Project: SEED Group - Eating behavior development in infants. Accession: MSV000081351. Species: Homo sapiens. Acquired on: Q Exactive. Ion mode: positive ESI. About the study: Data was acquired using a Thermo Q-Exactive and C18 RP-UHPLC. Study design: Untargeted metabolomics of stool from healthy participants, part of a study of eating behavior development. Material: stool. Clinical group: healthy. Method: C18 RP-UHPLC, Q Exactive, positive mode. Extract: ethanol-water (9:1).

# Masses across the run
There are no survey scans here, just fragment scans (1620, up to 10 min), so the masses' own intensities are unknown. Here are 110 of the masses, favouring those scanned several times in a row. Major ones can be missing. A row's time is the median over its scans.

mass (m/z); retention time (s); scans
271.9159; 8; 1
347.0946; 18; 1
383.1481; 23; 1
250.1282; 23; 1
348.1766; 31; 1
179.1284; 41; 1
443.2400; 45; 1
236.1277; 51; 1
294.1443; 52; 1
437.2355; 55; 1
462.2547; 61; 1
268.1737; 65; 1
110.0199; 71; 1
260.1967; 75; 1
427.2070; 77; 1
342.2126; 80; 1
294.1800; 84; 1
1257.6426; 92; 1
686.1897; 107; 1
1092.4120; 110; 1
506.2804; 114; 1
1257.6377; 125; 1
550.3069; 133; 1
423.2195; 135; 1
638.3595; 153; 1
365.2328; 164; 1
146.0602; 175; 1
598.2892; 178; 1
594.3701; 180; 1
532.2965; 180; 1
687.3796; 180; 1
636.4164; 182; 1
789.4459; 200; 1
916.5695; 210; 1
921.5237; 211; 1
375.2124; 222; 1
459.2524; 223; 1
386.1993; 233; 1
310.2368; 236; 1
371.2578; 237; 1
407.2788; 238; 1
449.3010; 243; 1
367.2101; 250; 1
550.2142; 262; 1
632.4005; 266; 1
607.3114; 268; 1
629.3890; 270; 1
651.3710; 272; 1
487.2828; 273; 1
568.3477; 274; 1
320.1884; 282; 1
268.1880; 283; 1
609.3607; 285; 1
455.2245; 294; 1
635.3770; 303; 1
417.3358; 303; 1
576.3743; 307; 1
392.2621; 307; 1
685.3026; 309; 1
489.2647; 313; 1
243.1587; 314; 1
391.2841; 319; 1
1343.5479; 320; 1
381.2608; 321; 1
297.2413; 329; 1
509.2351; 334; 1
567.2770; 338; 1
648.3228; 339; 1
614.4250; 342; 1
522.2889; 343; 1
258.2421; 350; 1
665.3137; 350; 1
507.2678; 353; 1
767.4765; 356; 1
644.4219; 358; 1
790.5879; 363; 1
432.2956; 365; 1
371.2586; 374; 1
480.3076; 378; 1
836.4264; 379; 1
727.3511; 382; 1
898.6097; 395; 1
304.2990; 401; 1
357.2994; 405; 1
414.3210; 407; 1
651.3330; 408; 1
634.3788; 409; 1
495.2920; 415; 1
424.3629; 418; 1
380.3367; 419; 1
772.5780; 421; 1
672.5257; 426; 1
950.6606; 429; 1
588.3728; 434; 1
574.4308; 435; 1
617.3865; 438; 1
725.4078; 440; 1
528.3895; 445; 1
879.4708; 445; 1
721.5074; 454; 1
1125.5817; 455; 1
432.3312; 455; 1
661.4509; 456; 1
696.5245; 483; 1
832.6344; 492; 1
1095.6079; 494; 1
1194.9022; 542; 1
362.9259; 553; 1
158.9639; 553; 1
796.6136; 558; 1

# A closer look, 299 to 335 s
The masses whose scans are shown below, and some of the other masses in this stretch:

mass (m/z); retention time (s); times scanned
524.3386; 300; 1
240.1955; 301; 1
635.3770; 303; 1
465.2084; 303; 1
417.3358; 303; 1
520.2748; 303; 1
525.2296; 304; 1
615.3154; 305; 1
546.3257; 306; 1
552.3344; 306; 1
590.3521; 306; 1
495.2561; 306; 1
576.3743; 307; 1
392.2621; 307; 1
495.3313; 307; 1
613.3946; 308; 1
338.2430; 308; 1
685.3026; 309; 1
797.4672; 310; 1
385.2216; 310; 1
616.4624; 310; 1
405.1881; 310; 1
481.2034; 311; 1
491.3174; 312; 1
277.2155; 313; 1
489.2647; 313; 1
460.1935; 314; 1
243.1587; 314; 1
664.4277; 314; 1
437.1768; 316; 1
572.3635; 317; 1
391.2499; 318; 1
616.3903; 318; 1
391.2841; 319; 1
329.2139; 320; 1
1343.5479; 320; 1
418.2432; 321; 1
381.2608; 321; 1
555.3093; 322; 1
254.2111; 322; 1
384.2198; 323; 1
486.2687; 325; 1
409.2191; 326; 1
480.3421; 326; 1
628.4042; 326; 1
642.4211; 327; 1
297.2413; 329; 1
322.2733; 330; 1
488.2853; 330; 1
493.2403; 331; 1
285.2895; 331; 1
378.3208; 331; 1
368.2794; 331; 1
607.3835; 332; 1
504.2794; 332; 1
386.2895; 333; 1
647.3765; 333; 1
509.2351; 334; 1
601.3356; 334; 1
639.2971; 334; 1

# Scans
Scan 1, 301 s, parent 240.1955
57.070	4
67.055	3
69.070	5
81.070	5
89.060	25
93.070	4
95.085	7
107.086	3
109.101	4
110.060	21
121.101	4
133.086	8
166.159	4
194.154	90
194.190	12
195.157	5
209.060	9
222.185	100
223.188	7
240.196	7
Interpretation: Ion C14H26NO2+, likely [M+H]+ of C14H25NO2; structure open. Confidence 0.70.
Peak formulas, by exact mass:
69.070 = C5H9+ (loss of C9H17NO2)
81.070 = C6H9+ (loss of C8H17NO2)
95.085 = C7H11+ (loss of C7H15NO2)
109.101 = C8H13+ (loss of C6H13NO2)
110.060 = C6H8NO+ (loss of C8H18O)
194.154 = C12H20NO+ (loss of C2H6O)
194.190 = C13H24N+ (loss of CH2O2)
222.185 = C14H24NO+ (loss of H2O)
240.196 = C14H26NO2+ (precursor)

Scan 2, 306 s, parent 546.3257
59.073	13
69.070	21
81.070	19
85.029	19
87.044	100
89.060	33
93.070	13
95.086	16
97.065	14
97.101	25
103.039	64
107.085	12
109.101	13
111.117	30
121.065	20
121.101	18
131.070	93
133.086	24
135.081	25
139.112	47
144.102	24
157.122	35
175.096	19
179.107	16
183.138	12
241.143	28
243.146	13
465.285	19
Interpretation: The ion is C27H48NO10+. Confidence 0.98.
Peak formulas, by exact mass:
69.070 = C5H9+
81.070 = C6H9+
85.029 = C4H5O2+
87.044 = C4H7O2+
89.060 = C4H9O2+
93.070 = C7H9+
95.086 = C7H11+
97.065 = C6H9O+
97.101 = C7H13+
103.039 = C4H7O3+
107.085 = C8H11+
109.101 = C8H13+
111.117 = C8H15+
121.065 = C8H9O+
131.070 = C6H11O3+
135.081 = C9H11O+
139.112 = C9H15O+
157.122 = C9H17O2+
175.096 = C8H15O4+
179.107 = C11H15O2+
183.138 = C11H19O2+
241.143 = C13H21O4+
465.285 = C26H41O7+

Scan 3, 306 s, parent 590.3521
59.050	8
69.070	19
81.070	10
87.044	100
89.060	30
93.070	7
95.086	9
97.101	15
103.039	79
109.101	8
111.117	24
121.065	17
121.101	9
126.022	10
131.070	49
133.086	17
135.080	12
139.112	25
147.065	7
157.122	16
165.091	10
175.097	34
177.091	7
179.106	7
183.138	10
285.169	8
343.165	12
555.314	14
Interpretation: Ion C29H52NO11+, likely [M+NH4]+ of C29H48O11; structure open. Confidence 0.97.
Peak formulas, by exact mass:
59.050 = C3H7O+
69.070 = C5H9+
81.070 = C6H9+
87.044 = C4H7O2+
89.060 = C4H9O2+
93.070 = C7H9+
95.086 = C7H11+
97.101 = C7H13+
103.039 = C4H7O3+
109.101 = C8H13+
111.117 = C8H15+
121.065 = C8H9O+
131.070 = C6H11O3+
135.080 = C9H11O+
139.112 = C9H15O+
147.065 = C6H11O4+
157.122 = C9H17O2+
165.091 = C10H13O2+
175.097 = C8H15O4+
177.091 = C11H13O2+
179.106 = C11H15O2+
183.138 = C11H19O2+
285.169 = C15H25O5+
555.314 = C29H47O10+ (loss of H2O + NH3)

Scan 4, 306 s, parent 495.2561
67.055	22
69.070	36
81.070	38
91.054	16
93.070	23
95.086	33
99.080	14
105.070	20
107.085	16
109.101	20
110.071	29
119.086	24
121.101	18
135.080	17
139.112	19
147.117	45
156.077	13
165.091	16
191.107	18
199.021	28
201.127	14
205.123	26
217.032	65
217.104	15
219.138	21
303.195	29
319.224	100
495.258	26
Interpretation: Mass differences fit C6H8O6 to 319.224. Small ions: 147.117 C11H15+, 119.086 C9H11+, 109.101 C8H13+, 107.085 C8H11+, 105.070 C8H9+, 95.086 C7H11+, 93.070 C7H9+, 91.054 C7H7+, 81.070 C6H9+, 69.070 C5H9+, 67.055 C5H7+. Commonly read as 91.054 (benzyl or tropylium), though other structures fit. Formula: undetermined. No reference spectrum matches.

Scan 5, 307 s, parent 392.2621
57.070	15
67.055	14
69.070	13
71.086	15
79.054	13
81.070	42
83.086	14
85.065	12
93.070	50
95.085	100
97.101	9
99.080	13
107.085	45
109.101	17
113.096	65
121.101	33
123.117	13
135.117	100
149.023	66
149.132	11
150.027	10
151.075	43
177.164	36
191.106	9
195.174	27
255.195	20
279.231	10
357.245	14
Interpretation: Ion C19H38NO7+, likely [M+NH4]+ of C19H34O7; structure open. Confidence 0.98.
Peak formulas, by exact mass:
57.070 = C4H9+
67.055 = C5H7+
69.070 = C5H9+
71.086 = C5H11+
79.054 = C6H7+
81.070 = C6H9+
83.086 = C6H11+
85.065 = C5H9O+
93.070 = C7H9+
95.085 = C7H11+
97.101 = C7H13+
99.080 = C6H11O+
107.085 = C8H11+
109.101 = C8H13+
113.096 = C7H13O+
123.117 = C9H15+
135.117 = C10H15+
149.023 = C8H5O3+
149.132 = C11H17+
151.075 = C9H11O2+
177.164 = C13H21+
191.106 = C12H15O2+
195.174 = C13H23O+ (loss of C6H15NO6)
255.195 = C15H27O3+ (loss of C4H11NO4)
279.231 = C18H31O2+

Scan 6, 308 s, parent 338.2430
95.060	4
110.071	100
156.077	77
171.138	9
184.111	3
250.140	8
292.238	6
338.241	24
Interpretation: Level 2: C18H31N3O3 | [M+H]+ | N(C(=O)CCCCCCCCCCC)C(Cc1c[nH]cn1)C(=O)O The isomer His-C12:0 fits about as well.
Peak formulas, by exact mass:
95.060 = C5H7N2+
110.071 = C5H8N3+
156.077 = C6H10N3O2+ (loss of C12H22O)
292.238 = C17H30N3O+ (loss of CH2O2)
338.241 = C18H32N3O3+ (precursor)

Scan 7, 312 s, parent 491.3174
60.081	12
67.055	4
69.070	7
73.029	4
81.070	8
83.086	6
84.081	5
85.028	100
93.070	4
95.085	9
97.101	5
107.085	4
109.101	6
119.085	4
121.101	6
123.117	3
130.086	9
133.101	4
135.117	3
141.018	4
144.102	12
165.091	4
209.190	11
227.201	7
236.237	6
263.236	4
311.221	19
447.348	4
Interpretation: Small ions: 109.101 C8H13+, 97.101 C7H13+, 95.085 C7H11+, 85.028 C4H5O2+, 83.086 C6H11+, 81.070 C6H9+, 69.070 C5H9+, 60.081 C3H10N+. Commonly read as 85.028 (the acylcarnitine marker), though other structures fit. Formula: undetermined. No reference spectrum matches.

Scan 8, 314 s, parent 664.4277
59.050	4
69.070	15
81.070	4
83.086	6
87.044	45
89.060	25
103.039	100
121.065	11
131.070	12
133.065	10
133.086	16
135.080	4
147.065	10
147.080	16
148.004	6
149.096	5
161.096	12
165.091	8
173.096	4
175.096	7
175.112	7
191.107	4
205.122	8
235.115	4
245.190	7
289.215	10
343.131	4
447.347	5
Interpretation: Ion C33H62NO12+, likely [M+NH4]+ of C33H58O12; structure open. Confidence 0.92. Class: Benzene and substituted derivatives.
Peak formulas, by exact mass:
59.050 = C3H7O+
69.070 = C5H9+
81.070 = C6H9+
83.086 = C6H11+
87.044 = C4H7O2+
89.060 = C4H9O2+
103.039 = C4H7O3+
121.065 = C8H9O+
131.070 = C6H11O3+
133.065 = C9H9O+
147.065 = C6H11O4+
147.080 = C10H11O+
149.096 = C10H13O+
161.096 = C11H13O+
165.091 = C10H13O2+
173.096 = C12H13O+
175.096 = C8H15O4+
175.112 = C12H15O+
191.107 = C12H15O2+
205.122 = C13H17O2+
245.190 = C17H25O+
289.215 = C19H29O2+
343.131 = C23H19O3+

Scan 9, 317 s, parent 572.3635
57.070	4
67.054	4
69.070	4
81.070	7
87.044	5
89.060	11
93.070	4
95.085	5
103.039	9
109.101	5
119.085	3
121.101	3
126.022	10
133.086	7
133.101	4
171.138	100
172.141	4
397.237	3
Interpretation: Ion C26H54NO12+, likely [M+NH4]+ of C26H50O12; structure open. Confidence 0.97. Class: Carboxylic acids and derivatives.
Peak formulas, by exact mass:
81.070 = C6H9+
87.044 = C4H7O2+
89.060 = C4H9O2+
95.085 = C7H11+
103.039 = C4H7O3+
109.101 = C8H13+
171.138 = C10H19O2+
Chance of each structure for C26H50O12 [M+NH4]+:
CCCCCCCC(=O)OCCOCCOCCOCCOCCOCCOCCOCCOCC(=O)O (46%)
CCCCC(CC)C(=O)OCCOCCOCCOCCOCCOCCOCCOCCOCC(=O)O (10%)
not listed (44%)

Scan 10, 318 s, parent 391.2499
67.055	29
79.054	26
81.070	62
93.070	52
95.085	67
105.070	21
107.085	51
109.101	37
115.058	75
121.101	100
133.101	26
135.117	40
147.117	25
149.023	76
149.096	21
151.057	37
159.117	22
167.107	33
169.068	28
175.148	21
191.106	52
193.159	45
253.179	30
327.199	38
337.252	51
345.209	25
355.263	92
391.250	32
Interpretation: Best ion formula, uncertain: C23H35O5+. This scan alone may not settle the call. Confidence 0.72.
Peak formulas, by exact mass:
67.055 = C5H7+
79.054 = C6H7+
81.070 = C6H9+
93.070 = C7H9+
95.085 = C7H11+
105.070 = C8H9+
107.085 = C8H11+
109.101 = C8H13+
135.117 = C10H15+
147.117 = C11H15+
149.023 = C8H5O3+
149.096 = C10H13O+
159.117 = C12H15+
167.107 = C10H15O2+
175.148 = C13H19+
191.106 = C12H15O2+
193.159 = C13H21O+ (loss of C10H14O4)
253.179 = C15H25O3+ (loss of C8H10O2)
391.250 = C23H35O5+ (precursor)

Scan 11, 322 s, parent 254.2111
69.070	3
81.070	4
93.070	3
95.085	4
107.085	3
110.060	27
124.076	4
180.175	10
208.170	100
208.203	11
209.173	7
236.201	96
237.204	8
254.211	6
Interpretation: The ion is C15H28NO2+. Confidence 0.99.
Peak formulas, by exact mass:
95.085 = C7H11+ (loss of C8H17NO2)
110.060 = C6H8NO+ (loss of C9H20O)
180.175 = C12H22N+ (loss of C3H6O2)
208.170 = C13H22NO+ (loss of C2H6O)
236.201 = C15H26NO+ (loss of H2O)
254.211 = C15H28NO2+ (precursor)

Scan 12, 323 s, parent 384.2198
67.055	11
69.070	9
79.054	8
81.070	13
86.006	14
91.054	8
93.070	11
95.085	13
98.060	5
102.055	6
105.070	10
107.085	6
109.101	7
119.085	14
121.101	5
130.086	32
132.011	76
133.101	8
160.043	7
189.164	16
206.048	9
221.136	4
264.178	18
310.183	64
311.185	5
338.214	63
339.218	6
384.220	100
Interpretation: Ion C20H34NO4S+, likely [M+H]+ of C20H33NO4S; structure open. Confidence 0.96.
Peak formulas, by exact mass:
67.055 = C5H7+
69.070 = C5H9+
79.054 = C6H7+
81.070 = C6H9+
86.006 = C3H4NS+
91.054 = C7H7+
93.070 = C7H9+
95.085 = C7H11+
98.060 = C5H8NO+
102.055 = C4H8NO2+
105.070 = C8H9+
107.085 = C8H11+
109.101 = C8H13+
119.085 = C9H11+
130.086 = C6H12NO2+
132.011 = C4H6NO2S+
160.043 = C6H10NO2S+
189.164 = C14H21+ (loss of C6H13NO4S)
206.048 = C7H12NO4S+ (loss of C13H22)
264.178 = C16H26NS+ (loss of C4H8O4)
310.183 = C17H28NO2S+ (loss of C3H6O2)
338.214 = C19H32NO2S+ (loss of CH2O2)
384.220 = C20H34NO4S+ (precursor)

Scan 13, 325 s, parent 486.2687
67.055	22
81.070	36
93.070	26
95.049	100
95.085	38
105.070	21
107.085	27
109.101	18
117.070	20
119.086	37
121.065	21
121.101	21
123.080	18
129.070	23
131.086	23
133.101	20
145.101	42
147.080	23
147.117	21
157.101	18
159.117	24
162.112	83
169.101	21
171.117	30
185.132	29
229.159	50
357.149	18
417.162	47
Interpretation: The ion is C24H40NO9+. Confidence 1.00.
Peak formulas, by exact mass:
67.055 = C5H7+
81.070 = C6H9+
93.070 = C7H9+
95.049 = C6H7O+
95.085 = C7H11+
105.070 = C8H9+
107.085 = C8H11+
109.101 = C8H13+
117.070 = C9H9+
119.086 = C9H11+
121.065 = C8H9O+
123.080 = C8H11O+
129.070 = C10H9+
131.086 = C10H11+
145.101 = C11H13+
147.080 = C10H11O+
147.117 = C11H15+
157.101 = C12H13+
159.117 = C12H15+
162.112 = C7H16NO3+
169.101 = C13H13+
171.117 = C13H15+
185.132 = C14H17+
229.159 = C16H21O+

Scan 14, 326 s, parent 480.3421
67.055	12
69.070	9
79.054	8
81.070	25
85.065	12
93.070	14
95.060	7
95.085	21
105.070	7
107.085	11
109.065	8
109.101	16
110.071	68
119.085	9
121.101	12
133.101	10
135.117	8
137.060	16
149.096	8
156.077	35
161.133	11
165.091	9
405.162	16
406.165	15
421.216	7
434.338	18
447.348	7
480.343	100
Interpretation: Level 4: C26H45N3O5 | [M+H]+.
Peak formulas, by exact mass:
67.055 = C5H7+
69.070 = C5H9+
79.054 = C6H7+
81.070 = C6H9+
85.065 = C5H9O+
93.070 = C7H9+
95.060 = C5H7N2+
95.085 = C7H11+
105.070 = C8H9+
107.085 = C8H11+
109.065 = C7H9O+
109.101 = C8H13+
110.071 = C5H8N3+
119.085 = C9H11+
135.117 = C10H15+
137.060 = C8H9O2+
149.096 = C10H13O+
156.077 = C6H10N3O2+
161.133 = C12H17+
165.091 = C10H13O2+
434.338 = C25H44N3O3+ (loss of CH2O2)
480.343 = C26H46N3O5+ (precursor)

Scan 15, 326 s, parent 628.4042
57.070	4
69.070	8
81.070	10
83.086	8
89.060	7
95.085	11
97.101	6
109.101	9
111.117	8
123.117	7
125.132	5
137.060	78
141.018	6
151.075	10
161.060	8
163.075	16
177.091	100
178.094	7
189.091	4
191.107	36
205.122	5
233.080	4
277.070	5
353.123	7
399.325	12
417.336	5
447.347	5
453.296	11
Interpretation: Small ions: 123.117 C9H15+, 111.117 C8H15+, 109.101 C8H13+, 97.101 C7H13+, 95.085 C7H11+, 89.060 C4H9O2+, 83.086 C6H11+, 81.070 C6H9+, 69.070 C5H9+. Formula: undetermined. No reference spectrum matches.

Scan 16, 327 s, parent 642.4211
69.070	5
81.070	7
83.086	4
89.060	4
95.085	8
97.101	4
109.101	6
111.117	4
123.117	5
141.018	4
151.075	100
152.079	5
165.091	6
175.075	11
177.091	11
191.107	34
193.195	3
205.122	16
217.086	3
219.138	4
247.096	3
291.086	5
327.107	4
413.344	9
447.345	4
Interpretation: Ion C34H60NO10+, likely [M+NH4]+ of C34H56O10; structure open. Confidence 0.99.
Peak formulas, by exact mass:
69.070 = C5H9+
81.070 = C6H9+
83.086 = C6H11+
95.085 = C7H11+
109.101 = C8H13+
123.117 = C9H15+
151.075 = C9H11O2+
165.091 = C10H13O2+
175.075 = C11H11O2+
177.091 = C11H13O2+
191.107 = C12H15O2+
205.122 = C13H17O2+
291.086 = C15H15O6+
413.344 = C28H45O2+

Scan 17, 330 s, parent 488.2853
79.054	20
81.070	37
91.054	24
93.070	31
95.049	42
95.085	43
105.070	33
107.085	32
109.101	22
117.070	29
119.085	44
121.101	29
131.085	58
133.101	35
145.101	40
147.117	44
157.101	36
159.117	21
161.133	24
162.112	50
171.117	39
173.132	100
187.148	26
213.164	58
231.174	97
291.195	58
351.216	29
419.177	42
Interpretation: The ion is C24H42NO9+. Confidence 0.97.
Peak formulas, by exact mass:
79.054 = C6H7+
81.070 = C6H9+
91.054 = C7H7+
93.070 = C7H9+
95.049 = C6H7O+
95.085 = C7H11+
105.070 = C8H9+
107.085 = C8H11+
109.101 = C8H13+
117.070 = C9H9+
119.085 = C9H11+
131.085 = C10H11+
145.101 = C11H13+
147.117 = C11H15+
157.101 = C12H13+
159.117 = C12H15+
161.133 = C12H17+
162.112 = C7H16NO3+
171.117 = C13H15+
173.132 = C13H17+
187.148 = C14H19+
213.164 = C16H21+
231.174 = C16H23O+
291.195 = C18H27O3+ (loss of C6H15NO6)
351.216 = C20H31O5+ (loss of C4H11NO4)

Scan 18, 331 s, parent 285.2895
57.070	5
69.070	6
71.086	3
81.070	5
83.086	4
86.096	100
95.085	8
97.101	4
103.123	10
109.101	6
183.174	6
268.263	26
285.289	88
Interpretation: Ion C17H37N2O+, likely [M+H]+ of C17H36N2O; structure open. Confidence 0.84.
Peak formulas, by exact mass:
57.070 = C4H9+
69.070 = C5H9+
81.070 = C6H9+
83.086 = C6H11+
86.096 = C5H12N+ (loss of C12H25NO)
95.085 = C7H11+
103.123 = C5H15N2+ (loss of C12H22O)
109.101 = C8H13+
183.174 = C12H23O+ (loss of C5H14N2)
268.263 = C17H34NO+ (loss of NH3)
285.289 = C17H37N2O+ (precursor)

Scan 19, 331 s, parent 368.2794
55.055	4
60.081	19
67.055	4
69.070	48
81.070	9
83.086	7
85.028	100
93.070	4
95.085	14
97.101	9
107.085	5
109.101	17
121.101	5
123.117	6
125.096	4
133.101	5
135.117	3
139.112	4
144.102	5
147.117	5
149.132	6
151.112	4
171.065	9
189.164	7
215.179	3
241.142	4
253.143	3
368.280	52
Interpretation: CAR 14:2, C21H37NO4, [M+H]+; acylcarnitine by its class-specific fragments.
Peak formulas, by exact mass:
55.055 = C4H7+
60.081 = C3H10N+
67.055 = C5H7+
69.070 = C5H9+
81.070 = C6H9+
83.086 = C6H11+
85.028 = C4H5O2+
95.085 = C7H11+
97.101 = C7H13+
107.085 = C8H11+
109.101 = C8H13+
123.117 = C9H15+
125.096 = C8H13O+
144.102 = C7H14NO2+
147.117 = C11H15+
149.132 = C11H17+
171.065 = C8H11O4+ (loss of C13H27N)
189.164 = C14H21+ (loss of C7H17NO4)
241.142 = C13H21O4+ (loss of C8H17N)
368.280 = C21H38NO4+ (precursor)

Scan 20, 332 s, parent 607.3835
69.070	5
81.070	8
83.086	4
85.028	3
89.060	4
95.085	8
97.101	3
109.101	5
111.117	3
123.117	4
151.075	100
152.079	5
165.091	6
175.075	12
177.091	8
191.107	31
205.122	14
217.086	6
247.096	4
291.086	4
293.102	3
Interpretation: The ion is C34H55O9+. Confidence 0.97. Class: Prenol lipids.
Peak formulas, by exact mass:
69.070 = C5H9+
81.070 = C6H9+
95.085 = C7H11+
109.101 = C8H13+
151.075 = C9H11O2+
165.091 = C10H13O2+
175.075 = C11H11O2+
177.091 = C11H13O2+
191.107 = C12H15O2+
205.122 = C13H17O2+
217.086 = C13H13O3+
247.096 = C14H15O4+

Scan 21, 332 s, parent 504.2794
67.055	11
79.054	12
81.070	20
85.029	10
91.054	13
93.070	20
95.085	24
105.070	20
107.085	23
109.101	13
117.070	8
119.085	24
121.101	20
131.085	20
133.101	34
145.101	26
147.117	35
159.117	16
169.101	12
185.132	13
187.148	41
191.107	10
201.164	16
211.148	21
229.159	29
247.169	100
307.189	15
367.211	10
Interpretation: Ion C24H42NO10+, likely [M+NH4]+ of C24H38O10; structure open. Confidence 0.99.
Peak formulas, by exact mass:
67.055 = C5H7+
79.054 = C6H7+
81.070 = C6H9+
85.029 = C4H5O2+
91.054 = C7H7+
93.070 = C7H9+
95.085 = C7H11+
105.070 = C8H9+
107.085 = C8H11+
109.101 = C8H13+
117.070 = C9H9+
119.085 = C9H11+
131.085 = C10H11+
145.101 = C11H13+
147.117 = C11H15+
159.117 = C12H15+
169.101 = C13H13+
185.132 = C14H17+
187.148 = C14H19+
191.107 = C12H15O2+
201.164 = C15H21+
211.148 = C16H19+
229.159 = C16H21O+
247.169 = C16H23O2+
307.189 = C18H27O4+ (loss of C6H15NO6)
367.211 = C20H31O6+ (loss of C4H11NO4)

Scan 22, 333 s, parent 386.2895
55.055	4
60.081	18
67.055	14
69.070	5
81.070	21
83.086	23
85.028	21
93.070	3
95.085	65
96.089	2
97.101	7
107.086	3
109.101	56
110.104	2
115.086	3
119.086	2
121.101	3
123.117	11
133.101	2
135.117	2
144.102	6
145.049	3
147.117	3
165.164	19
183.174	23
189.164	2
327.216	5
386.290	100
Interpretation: The ion is C21H40NO5+. Confidence 1.00.
Peak formulas, by exact mass:
55.055 = C4H7+
60.081 = C3H10N+
67.055 = C5H7+
69.070 = C5H9+
81.070 = C6H9+
83.086 = C6H11+
85.028 = C4H5O2+
93.070 = C7H9+
95.085 = C7H11+
97.101 = C7H13+
107.086 = C8H11+
109.101 = C8H13+
123.117 = C9H15+
144.102 = C7H14NO2+
145.049 = C6H9O4+
147.117 = C11H15+
165.164 = C12H21+
183.174 = C12H23O+
327.216 = C18H31O5+ (loss of C3H9N)
386.290 = C21H40NO5+ (precursor)

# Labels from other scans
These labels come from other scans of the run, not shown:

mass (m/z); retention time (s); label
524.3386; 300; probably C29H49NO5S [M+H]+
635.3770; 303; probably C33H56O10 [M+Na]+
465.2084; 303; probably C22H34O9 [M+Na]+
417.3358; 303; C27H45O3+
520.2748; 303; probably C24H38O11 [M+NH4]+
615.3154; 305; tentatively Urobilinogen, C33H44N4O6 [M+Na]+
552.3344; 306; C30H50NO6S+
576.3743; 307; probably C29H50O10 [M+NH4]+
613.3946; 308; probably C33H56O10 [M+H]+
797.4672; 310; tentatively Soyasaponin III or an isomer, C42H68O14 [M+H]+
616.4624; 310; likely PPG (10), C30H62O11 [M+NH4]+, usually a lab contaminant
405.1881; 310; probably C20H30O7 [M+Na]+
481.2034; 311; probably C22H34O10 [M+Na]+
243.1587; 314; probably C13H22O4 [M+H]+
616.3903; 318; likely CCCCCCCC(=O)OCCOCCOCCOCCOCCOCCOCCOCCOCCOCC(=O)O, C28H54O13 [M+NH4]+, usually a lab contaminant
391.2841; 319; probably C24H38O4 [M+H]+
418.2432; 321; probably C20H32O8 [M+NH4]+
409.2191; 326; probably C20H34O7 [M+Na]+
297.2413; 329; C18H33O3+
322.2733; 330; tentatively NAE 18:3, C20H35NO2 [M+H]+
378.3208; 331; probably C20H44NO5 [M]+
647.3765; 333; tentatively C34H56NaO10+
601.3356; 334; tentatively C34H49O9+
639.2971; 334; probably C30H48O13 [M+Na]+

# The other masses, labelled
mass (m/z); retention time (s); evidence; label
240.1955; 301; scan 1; probably C14H25NO2 [M+H]+
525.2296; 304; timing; probably [M+Na]+ of the molecule that gives 520.2748 (C24H38O11)
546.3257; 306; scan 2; C27H48NO10+
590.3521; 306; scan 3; probably C29H48O11 [M+NH4]+
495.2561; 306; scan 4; unknown
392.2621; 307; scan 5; probably C19H34O7 [M+NH4]+
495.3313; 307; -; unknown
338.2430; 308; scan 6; putatively CCCCCCCCCCCC(=O)NC(Cc1c[nH]cn1)C(=O)O or an isomer, C18H31N3O3 [M+H]+
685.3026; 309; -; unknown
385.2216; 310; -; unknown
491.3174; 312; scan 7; unknown
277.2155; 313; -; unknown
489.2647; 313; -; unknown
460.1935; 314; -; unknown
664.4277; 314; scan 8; probably C33H58O12 [M+NH4]+
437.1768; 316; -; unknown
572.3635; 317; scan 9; probably C26H50O12 [M+NH4]+
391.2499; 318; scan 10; tentatively C23H35O5+
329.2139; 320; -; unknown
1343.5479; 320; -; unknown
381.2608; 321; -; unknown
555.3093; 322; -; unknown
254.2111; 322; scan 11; C15H28NO2+
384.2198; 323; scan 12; probably C20H33NO4S [M+H]+
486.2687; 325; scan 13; C24H40NO9+
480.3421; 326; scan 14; probably C26H45N3O5 [M+H]+
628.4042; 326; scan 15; unknown
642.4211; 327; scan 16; probably C34H56O10 [M+NH4]+
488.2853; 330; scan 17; C24H42NO9+
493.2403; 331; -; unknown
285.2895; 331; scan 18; probably C17H36N2O [M+H]+
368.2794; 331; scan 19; CAR 14:2, C21H37NO4 [M+H]+
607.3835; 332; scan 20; C34H55O9+
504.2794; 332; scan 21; probably C24H38O10 [M+NH4]+
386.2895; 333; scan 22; C21H40NO5+
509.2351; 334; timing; probably [M+Na]+ of the molecule that gives 504.2794 (C24H38O10)

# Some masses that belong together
- At 303 s, 2 masses probably come from one molecule, C24H38O11: 520.2748 [M+NH4]+ and 525.2296 [M+Na]+.
- At 332 s, 2 masses probably come from one molecule, C24H38O10: 504.2794 [M+NH4]+ and 509.2351 [M+Na]+.